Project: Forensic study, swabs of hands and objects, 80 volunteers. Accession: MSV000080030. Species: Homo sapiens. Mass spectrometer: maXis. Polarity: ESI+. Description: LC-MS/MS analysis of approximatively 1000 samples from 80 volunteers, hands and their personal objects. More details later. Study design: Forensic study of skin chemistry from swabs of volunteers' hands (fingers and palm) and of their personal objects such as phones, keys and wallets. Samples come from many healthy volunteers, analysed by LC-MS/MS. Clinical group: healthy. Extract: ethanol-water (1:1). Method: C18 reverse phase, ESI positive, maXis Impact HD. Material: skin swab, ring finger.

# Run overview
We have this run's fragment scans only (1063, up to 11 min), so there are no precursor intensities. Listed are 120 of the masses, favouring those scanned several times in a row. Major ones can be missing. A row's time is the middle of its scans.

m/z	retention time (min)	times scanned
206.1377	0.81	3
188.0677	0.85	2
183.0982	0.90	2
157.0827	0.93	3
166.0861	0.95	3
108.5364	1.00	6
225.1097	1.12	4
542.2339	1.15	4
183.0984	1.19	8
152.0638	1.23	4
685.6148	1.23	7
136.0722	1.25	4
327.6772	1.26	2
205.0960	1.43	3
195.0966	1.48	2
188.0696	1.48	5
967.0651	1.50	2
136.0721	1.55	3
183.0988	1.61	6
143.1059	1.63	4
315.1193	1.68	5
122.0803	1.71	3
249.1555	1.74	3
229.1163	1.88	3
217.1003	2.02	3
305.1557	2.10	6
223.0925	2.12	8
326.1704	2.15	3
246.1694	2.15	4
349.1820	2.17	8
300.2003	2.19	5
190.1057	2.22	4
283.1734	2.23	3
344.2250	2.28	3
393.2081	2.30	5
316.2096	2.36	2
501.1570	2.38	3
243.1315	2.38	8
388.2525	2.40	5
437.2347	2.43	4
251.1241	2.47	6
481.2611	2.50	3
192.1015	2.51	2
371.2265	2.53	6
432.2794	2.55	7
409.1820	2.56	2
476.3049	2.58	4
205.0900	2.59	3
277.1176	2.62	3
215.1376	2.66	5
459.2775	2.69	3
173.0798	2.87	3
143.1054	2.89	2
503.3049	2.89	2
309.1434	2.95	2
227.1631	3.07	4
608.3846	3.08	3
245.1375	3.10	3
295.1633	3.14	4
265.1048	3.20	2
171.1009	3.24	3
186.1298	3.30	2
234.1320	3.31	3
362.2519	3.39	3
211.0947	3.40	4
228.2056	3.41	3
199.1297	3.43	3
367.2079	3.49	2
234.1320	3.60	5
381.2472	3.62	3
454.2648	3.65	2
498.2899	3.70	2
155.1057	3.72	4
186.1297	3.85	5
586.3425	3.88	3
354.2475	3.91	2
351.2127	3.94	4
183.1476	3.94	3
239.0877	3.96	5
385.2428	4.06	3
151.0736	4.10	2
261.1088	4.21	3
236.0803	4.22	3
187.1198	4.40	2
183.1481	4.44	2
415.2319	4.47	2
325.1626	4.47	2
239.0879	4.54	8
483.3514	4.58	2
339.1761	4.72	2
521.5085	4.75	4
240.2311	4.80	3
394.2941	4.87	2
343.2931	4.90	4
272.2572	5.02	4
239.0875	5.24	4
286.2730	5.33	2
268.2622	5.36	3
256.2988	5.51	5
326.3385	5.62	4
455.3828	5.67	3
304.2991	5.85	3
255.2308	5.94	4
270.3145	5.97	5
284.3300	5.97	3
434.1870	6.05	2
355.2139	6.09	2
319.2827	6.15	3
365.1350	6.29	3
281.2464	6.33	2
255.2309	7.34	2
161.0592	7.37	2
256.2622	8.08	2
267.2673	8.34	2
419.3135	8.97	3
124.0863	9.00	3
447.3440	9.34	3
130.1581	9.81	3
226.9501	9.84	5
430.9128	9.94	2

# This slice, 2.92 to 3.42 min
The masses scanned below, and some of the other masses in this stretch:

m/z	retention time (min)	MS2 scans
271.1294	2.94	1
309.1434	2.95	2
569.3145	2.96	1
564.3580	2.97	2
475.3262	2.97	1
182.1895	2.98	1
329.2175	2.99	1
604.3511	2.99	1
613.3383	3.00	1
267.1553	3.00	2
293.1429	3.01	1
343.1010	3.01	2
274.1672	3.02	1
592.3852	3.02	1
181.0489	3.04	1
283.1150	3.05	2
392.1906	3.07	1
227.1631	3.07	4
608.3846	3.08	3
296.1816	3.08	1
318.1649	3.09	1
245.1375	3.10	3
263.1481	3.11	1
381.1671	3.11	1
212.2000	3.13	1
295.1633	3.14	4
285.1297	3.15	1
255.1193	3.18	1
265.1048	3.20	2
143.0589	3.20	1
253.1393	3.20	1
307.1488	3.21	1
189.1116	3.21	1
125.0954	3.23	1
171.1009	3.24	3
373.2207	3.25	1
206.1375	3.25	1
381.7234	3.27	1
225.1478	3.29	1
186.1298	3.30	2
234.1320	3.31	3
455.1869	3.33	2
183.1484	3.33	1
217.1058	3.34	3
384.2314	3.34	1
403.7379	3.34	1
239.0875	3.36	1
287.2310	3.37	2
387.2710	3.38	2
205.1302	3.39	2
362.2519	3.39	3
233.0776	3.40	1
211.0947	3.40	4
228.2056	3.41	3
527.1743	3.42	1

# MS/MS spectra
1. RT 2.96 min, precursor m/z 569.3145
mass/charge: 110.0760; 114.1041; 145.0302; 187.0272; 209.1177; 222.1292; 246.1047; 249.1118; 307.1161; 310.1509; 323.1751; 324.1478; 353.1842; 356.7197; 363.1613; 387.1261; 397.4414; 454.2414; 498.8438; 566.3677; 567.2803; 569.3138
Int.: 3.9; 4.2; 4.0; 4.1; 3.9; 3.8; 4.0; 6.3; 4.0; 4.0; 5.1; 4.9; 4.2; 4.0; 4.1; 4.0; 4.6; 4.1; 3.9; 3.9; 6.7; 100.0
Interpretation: Tentative composition C24H50NaO13+. This ion alone may not settle the call.

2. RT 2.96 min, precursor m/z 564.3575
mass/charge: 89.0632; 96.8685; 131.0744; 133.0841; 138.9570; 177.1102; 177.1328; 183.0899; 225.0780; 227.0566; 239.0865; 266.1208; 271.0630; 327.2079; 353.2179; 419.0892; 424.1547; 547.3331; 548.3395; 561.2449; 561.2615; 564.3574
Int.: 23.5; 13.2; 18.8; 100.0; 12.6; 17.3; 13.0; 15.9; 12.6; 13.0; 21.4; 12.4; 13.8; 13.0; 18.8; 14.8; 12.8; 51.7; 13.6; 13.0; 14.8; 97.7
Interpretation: Tentative composition C24H54NO13+. Much of the strong signal is not assigned to this ion.

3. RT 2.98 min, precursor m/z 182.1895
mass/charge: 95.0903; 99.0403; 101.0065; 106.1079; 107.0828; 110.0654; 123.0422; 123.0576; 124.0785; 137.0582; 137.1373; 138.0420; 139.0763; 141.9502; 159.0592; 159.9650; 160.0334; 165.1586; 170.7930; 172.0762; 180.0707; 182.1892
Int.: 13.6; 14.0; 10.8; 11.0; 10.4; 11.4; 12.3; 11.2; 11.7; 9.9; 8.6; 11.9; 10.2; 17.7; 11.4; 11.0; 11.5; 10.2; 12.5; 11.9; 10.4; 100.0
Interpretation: Tentative composition C12H24N+. Much of the strong signal is not assigned to this ion.

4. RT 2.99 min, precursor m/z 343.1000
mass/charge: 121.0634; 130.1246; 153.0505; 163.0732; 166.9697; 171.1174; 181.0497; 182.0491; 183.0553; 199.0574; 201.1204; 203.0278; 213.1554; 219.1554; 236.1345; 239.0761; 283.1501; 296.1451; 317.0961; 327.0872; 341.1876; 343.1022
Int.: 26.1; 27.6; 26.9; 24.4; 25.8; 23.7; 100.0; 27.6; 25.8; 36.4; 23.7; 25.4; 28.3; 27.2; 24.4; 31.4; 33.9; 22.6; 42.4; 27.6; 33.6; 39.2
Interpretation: Tentative composition C15H19O9+. A better scan would help confirm this. Much of the strong signal is not assigned to this ion.

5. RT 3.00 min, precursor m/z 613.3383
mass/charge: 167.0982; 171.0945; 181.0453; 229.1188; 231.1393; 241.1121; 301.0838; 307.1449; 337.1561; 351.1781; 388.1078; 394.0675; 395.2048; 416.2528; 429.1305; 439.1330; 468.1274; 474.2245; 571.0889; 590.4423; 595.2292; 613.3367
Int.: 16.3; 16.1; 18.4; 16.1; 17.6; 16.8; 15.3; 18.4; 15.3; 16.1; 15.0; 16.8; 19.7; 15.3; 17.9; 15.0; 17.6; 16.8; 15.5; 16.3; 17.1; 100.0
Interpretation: Tentative composition C26H54NaO14+. This ion alone may not settle the call.

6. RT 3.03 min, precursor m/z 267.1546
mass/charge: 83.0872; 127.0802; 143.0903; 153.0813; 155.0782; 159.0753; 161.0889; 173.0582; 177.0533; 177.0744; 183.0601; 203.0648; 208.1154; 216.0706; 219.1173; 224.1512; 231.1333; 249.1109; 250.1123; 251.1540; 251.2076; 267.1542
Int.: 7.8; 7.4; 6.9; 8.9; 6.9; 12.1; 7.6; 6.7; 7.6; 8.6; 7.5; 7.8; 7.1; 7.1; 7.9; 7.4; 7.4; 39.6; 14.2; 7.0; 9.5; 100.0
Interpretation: Losses from the precursor: 2 H2O to 231.1333. Formula: undetermined. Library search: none.

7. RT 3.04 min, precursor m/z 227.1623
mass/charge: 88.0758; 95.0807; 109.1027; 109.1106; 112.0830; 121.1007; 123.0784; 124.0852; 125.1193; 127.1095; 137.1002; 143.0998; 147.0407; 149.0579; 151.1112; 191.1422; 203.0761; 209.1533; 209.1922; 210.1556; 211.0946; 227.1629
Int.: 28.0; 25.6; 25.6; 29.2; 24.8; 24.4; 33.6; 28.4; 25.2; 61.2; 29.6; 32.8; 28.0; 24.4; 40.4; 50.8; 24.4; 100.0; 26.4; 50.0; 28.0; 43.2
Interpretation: Tentative composition C13H23O3+. Much of the strong signal is not assigned to this ion.

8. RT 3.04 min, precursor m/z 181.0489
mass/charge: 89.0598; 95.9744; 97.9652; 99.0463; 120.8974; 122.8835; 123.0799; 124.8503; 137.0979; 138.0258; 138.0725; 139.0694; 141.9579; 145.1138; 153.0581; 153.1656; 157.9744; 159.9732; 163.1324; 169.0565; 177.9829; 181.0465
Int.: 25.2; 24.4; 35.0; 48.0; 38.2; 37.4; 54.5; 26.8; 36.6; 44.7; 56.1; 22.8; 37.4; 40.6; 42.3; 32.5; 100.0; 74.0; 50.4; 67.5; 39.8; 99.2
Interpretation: Low-mass fragments fit 89.0598 C4H9O2+. Commonly read as 89.0598 (polyethylene glycol unit), though other structures fit. Formula: undetermined. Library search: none.

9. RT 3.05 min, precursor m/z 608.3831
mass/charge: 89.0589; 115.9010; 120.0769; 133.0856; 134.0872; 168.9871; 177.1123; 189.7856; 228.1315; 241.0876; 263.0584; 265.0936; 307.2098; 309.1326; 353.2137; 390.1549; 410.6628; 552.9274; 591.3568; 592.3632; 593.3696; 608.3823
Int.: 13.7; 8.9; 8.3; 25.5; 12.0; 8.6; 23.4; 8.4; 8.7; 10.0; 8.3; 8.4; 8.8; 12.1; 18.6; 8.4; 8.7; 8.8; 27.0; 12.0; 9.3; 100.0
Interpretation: Tentative composition C26H58NO14+.

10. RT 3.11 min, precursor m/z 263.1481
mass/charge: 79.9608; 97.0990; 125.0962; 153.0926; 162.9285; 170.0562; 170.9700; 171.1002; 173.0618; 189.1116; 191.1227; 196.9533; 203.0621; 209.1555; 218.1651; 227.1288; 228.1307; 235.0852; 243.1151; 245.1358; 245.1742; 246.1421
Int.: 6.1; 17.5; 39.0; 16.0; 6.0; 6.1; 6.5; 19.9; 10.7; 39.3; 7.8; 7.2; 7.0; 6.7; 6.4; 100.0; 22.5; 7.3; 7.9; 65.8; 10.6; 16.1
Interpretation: Ion formula C12H23O6+; adduct and structure open. A better scan would help confirm this.

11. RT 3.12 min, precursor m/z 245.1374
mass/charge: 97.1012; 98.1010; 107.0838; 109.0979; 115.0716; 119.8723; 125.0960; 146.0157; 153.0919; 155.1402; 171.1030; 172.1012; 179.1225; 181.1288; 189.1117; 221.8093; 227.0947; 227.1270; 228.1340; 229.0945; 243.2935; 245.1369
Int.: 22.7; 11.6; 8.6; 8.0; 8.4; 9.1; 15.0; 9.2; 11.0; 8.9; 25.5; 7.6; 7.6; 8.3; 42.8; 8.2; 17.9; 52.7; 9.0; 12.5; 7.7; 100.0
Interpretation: Tentative composition C12H21O5+.

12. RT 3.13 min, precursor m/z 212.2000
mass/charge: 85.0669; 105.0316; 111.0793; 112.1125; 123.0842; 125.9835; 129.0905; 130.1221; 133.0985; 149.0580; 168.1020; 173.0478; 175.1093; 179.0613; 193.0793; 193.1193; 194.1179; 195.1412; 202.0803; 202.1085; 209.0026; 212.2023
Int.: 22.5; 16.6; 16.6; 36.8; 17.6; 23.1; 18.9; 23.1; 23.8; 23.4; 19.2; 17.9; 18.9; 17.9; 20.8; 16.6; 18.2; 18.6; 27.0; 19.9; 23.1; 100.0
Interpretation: Low-mass fragments fit 112.1125 C7H14N+. Formula: undetermined. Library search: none.

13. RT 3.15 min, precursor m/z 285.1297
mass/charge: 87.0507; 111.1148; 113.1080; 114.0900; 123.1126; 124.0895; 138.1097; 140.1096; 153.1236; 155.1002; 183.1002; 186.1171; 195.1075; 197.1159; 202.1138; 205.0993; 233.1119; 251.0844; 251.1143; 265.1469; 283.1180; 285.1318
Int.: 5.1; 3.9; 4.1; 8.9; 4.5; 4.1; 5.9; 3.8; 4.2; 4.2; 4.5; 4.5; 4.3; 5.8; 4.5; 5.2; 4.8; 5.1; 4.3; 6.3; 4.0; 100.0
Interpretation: Tentative composition C12H22NaO6+. This ion alone may not settle the call.

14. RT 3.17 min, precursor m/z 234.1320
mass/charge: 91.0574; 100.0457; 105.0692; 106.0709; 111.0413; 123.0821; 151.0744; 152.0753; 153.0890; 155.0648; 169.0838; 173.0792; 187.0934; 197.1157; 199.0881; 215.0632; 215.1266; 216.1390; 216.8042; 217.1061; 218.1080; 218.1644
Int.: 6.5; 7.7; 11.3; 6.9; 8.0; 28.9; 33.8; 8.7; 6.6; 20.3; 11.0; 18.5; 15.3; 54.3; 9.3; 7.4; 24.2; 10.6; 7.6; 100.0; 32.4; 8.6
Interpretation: Tentative composition C10H20NO5+. Much of the strong signal is not assigned to this ion.

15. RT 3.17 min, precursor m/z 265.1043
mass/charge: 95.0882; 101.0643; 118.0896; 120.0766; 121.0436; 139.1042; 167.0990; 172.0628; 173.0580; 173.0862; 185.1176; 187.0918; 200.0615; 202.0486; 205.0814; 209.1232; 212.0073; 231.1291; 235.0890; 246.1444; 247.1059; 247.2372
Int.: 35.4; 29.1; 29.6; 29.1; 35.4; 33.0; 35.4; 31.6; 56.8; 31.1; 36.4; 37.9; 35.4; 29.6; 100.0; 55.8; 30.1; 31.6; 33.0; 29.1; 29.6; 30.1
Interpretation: Tentative composition C14H17O5+. A better scan would help confirm this. Much of the strong signal is not assigned to this ion.

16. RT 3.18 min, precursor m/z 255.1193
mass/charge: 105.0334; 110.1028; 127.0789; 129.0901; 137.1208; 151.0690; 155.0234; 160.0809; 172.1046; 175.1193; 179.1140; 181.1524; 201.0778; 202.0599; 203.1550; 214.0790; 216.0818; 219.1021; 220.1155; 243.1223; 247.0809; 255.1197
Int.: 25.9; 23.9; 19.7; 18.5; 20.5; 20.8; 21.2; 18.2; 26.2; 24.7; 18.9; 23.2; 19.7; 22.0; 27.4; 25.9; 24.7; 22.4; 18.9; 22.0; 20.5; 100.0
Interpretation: Tentative composition C11H20NaO5+. This ion alone may not settle the call. Much of the strong signal is not assigned to this ion.

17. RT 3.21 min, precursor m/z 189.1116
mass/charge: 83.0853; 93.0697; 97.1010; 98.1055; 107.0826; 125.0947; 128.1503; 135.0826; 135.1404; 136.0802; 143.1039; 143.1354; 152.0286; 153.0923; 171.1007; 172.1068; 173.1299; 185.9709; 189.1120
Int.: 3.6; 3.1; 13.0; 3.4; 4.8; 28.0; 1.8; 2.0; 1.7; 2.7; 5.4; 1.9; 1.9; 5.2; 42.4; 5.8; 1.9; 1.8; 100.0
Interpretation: [M+H]+ of C9H16O4; best candidate, uncertain: Azelaic acid, O=C(O)CCCCCCCC(=O)O. A better scan would help confirm this.
Candidates for C9H16O4 [M+H]+, with the chance of each: Azelaic acid, O=C(O)CCCCCCCC(=O)O (64%); none of these (36%)
Peak assignments: 83.0853 = C6H11+; 93.0697 = C7H9+; 97.1010 = C7H13+; 125.0947 = C8H13O+; 171.1007 = C9H15O3+; 189.1120 = C9H17O4+ (precursor)

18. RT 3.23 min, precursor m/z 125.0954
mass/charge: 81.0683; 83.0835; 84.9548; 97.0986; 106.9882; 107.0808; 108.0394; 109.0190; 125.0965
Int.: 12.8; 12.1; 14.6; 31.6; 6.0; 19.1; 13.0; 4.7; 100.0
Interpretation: Ion formula C8H13O+; adduct and structure open. A better scan would help confirm this.

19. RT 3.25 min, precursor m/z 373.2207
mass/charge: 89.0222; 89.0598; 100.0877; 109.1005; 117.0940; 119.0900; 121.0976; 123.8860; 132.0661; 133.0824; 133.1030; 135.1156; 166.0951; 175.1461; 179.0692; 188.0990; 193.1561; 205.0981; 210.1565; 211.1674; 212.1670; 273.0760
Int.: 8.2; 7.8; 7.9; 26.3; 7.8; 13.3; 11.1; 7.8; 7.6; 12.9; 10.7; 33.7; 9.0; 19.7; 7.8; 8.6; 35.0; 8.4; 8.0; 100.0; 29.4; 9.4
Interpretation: C19H33O7+; most likely C19H32O7 as [M+H]+. No structure assigned.
Peak assignments: 89.0222 = C3H5O3+; 89.0598 = C4H9O2+; 109.1005 = C8H13+; 135.1156 = C10H15+; 179.0692 = C10H11O3+; 211.1674 = C13H23O2+

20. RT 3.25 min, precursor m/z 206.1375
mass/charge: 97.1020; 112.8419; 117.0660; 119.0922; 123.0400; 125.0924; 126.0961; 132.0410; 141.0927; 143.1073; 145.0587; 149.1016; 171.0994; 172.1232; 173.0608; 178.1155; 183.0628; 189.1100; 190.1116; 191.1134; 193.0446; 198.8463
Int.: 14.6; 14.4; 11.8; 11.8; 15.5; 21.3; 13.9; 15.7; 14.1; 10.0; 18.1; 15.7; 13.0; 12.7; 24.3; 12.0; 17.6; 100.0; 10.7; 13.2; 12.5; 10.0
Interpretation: Appears at about the same time as scan 17, and the two masses fit one molecule, C9H16O4, as [M+H]+ there and [M+NH4]+ here. That would make the ion C9H20NO4+.

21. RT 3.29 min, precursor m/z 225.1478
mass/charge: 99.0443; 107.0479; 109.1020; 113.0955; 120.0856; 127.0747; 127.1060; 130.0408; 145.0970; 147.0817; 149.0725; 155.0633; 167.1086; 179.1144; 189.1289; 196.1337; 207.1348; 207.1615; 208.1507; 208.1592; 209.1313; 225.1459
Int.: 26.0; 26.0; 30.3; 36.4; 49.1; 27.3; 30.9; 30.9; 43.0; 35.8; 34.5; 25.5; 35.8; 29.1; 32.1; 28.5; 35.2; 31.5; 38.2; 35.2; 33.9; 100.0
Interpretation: Low-mass fragments fit 109.1020 C8H13+, 99.0443 C5H7O2+. Formula: undetermined. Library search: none.

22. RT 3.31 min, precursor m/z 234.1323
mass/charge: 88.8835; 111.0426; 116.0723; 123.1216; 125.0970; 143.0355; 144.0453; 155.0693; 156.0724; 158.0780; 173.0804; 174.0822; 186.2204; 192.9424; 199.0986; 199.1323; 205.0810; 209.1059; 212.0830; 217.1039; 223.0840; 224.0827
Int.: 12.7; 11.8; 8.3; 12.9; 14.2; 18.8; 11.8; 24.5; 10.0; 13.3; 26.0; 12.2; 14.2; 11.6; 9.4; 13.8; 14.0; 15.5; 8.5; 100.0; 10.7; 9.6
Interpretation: Ion formula C10H20NO5+; adduct and structure open.

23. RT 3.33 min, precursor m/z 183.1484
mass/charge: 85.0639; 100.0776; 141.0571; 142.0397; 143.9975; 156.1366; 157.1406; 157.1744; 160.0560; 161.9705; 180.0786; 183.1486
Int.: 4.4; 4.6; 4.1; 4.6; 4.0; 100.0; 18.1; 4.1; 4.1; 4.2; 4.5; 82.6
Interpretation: Ion formula C10H19N2O+; adduct and structure open. A better scan would help confirm this. Much of the strong signal is not assigned to this ion.

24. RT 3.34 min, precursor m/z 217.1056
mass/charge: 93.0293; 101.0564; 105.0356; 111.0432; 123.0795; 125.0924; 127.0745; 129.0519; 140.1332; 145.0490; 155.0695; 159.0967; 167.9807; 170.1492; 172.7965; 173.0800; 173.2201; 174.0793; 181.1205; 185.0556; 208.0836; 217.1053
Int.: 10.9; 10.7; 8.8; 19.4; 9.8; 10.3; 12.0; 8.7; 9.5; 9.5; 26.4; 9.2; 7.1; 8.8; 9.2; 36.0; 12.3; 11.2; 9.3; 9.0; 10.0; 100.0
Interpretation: Tentative composition C9H14N4NaO+. A better scan would help confirm this.

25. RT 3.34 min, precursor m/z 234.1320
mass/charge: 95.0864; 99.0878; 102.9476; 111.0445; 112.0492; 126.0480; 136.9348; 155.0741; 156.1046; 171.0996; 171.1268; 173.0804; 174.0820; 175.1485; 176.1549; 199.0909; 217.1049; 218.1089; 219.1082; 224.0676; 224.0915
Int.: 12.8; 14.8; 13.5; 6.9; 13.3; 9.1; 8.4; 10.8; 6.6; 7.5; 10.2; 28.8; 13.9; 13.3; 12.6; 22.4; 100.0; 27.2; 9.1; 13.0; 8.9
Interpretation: Ion formula C10H20NO5+; adduct and structure open.

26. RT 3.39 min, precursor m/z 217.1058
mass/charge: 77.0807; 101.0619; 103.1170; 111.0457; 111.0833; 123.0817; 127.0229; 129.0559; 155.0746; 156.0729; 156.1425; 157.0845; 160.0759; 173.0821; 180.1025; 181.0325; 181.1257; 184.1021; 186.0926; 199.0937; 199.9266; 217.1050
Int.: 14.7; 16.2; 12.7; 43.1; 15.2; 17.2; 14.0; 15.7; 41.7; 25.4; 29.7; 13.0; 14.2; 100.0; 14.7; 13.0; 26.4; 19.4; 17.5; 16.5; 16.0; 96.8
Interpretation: Tentative composition C10H17O5+. Much of the strong signal is not assigned to this ion.

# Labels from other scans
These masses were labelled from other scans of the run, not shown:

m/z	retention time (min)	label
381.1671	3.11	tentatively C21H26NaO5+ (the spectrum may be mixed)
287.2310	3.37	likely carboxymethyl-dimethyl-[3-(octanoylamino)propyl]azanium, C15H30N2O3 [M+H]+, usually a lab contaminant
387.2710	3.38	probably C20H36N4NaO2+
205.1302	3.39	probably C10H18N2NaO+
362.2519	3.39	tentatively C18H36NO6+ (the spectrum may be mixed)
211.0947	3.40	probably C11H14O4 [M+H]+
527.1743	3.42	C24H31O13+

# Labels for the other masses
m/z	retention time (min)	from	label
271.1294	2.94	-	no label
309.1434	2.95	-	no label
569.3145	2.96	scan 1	tentatively C24H50NaO13+
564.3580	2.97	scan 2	tentatively C24H54NO13+ (the spectrum may be mixed), in a PEG-type series, so probably a contaminant
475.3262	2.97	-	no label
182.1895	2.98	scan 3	tentatively C12H24N+ (the spectrum may be mixed)
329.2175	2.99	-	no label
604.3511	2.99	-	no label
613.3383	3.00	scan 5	tentatively C26H54NaO14+
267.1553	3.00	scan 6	no label
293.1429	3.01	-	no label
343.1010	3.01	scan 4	tentatively C15H19O9+ (the spectrum may be mixed)
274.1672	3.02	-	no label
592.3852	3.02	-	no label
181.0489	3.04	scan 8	no label
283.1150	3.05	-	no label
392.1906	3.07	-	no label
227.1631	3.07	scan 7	tentatively C13H23O3+ (the spectrum may be mixed)
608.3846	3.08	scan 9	tentatively C26H58NO14+, in a PEG-type series, so probably a contaminant
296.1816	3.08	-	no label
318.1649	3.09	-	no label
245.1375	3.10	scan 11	tentatively C12H21O5+
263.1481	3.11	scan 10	probably C12H23O6+
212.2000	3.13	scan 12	no label
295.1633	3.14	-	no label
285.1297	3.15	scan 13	tentatively C12H22NaO6+
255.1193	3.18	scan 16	tentatively C11H20NaO5+ (the spectrum may be mixed)
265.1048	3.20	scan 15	tentatively C14H17O5+ (the spectrum may be mixed)
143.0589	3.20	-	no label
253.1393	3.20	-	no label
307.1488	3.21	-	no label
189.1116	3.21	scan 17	tentatively Azelaic acid, C9H16O4 [M+H]+
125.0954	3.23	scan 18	probably C8H13O+
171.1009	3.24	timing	probably [M+H-H2O]+ of the molecule that gives 189.1116 (tentatively Azelaic acid)
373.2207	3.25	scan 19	probably C19H32O7 [M+H]+
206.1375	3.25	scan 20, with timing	probably [M+NH4]+ of the molecule that gives 189.1116 (tentatively Azelaic acid)
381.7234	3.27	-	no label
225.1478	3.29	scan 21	no label
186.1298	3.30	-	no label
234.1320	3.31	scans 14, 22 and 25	tentatively C10H20NO5+ (the spectrum may be mixed)
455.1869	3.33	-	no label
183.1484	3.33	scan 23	probably C10H19N2O+ (the spectrum may be mixed)
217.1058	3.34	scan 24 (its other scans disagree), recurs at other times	tentatively C9H14N4NaO+ (perhaps background, or a peak's tail)
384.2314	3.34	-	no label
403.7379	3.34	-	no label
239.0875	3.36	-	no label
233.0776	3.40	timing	probably [M+Na]+ of the molecule that gives 211.0947 (C11H14O4)
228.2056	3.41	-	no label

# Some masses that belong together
- At 3.21 min, 3 masses probably come from one molecule, tentatively Azelaic acid (C9H16O4): 189.1116 [M+H]+, 206.1375 [M+NH4]+ and 171.1009 [M+H-H2O]+.
- At 3.40 min, 2 masses probably come from one molecule, C11H14O4: 211.0947 [M+H]+ and 233.0776 [M+Na]+.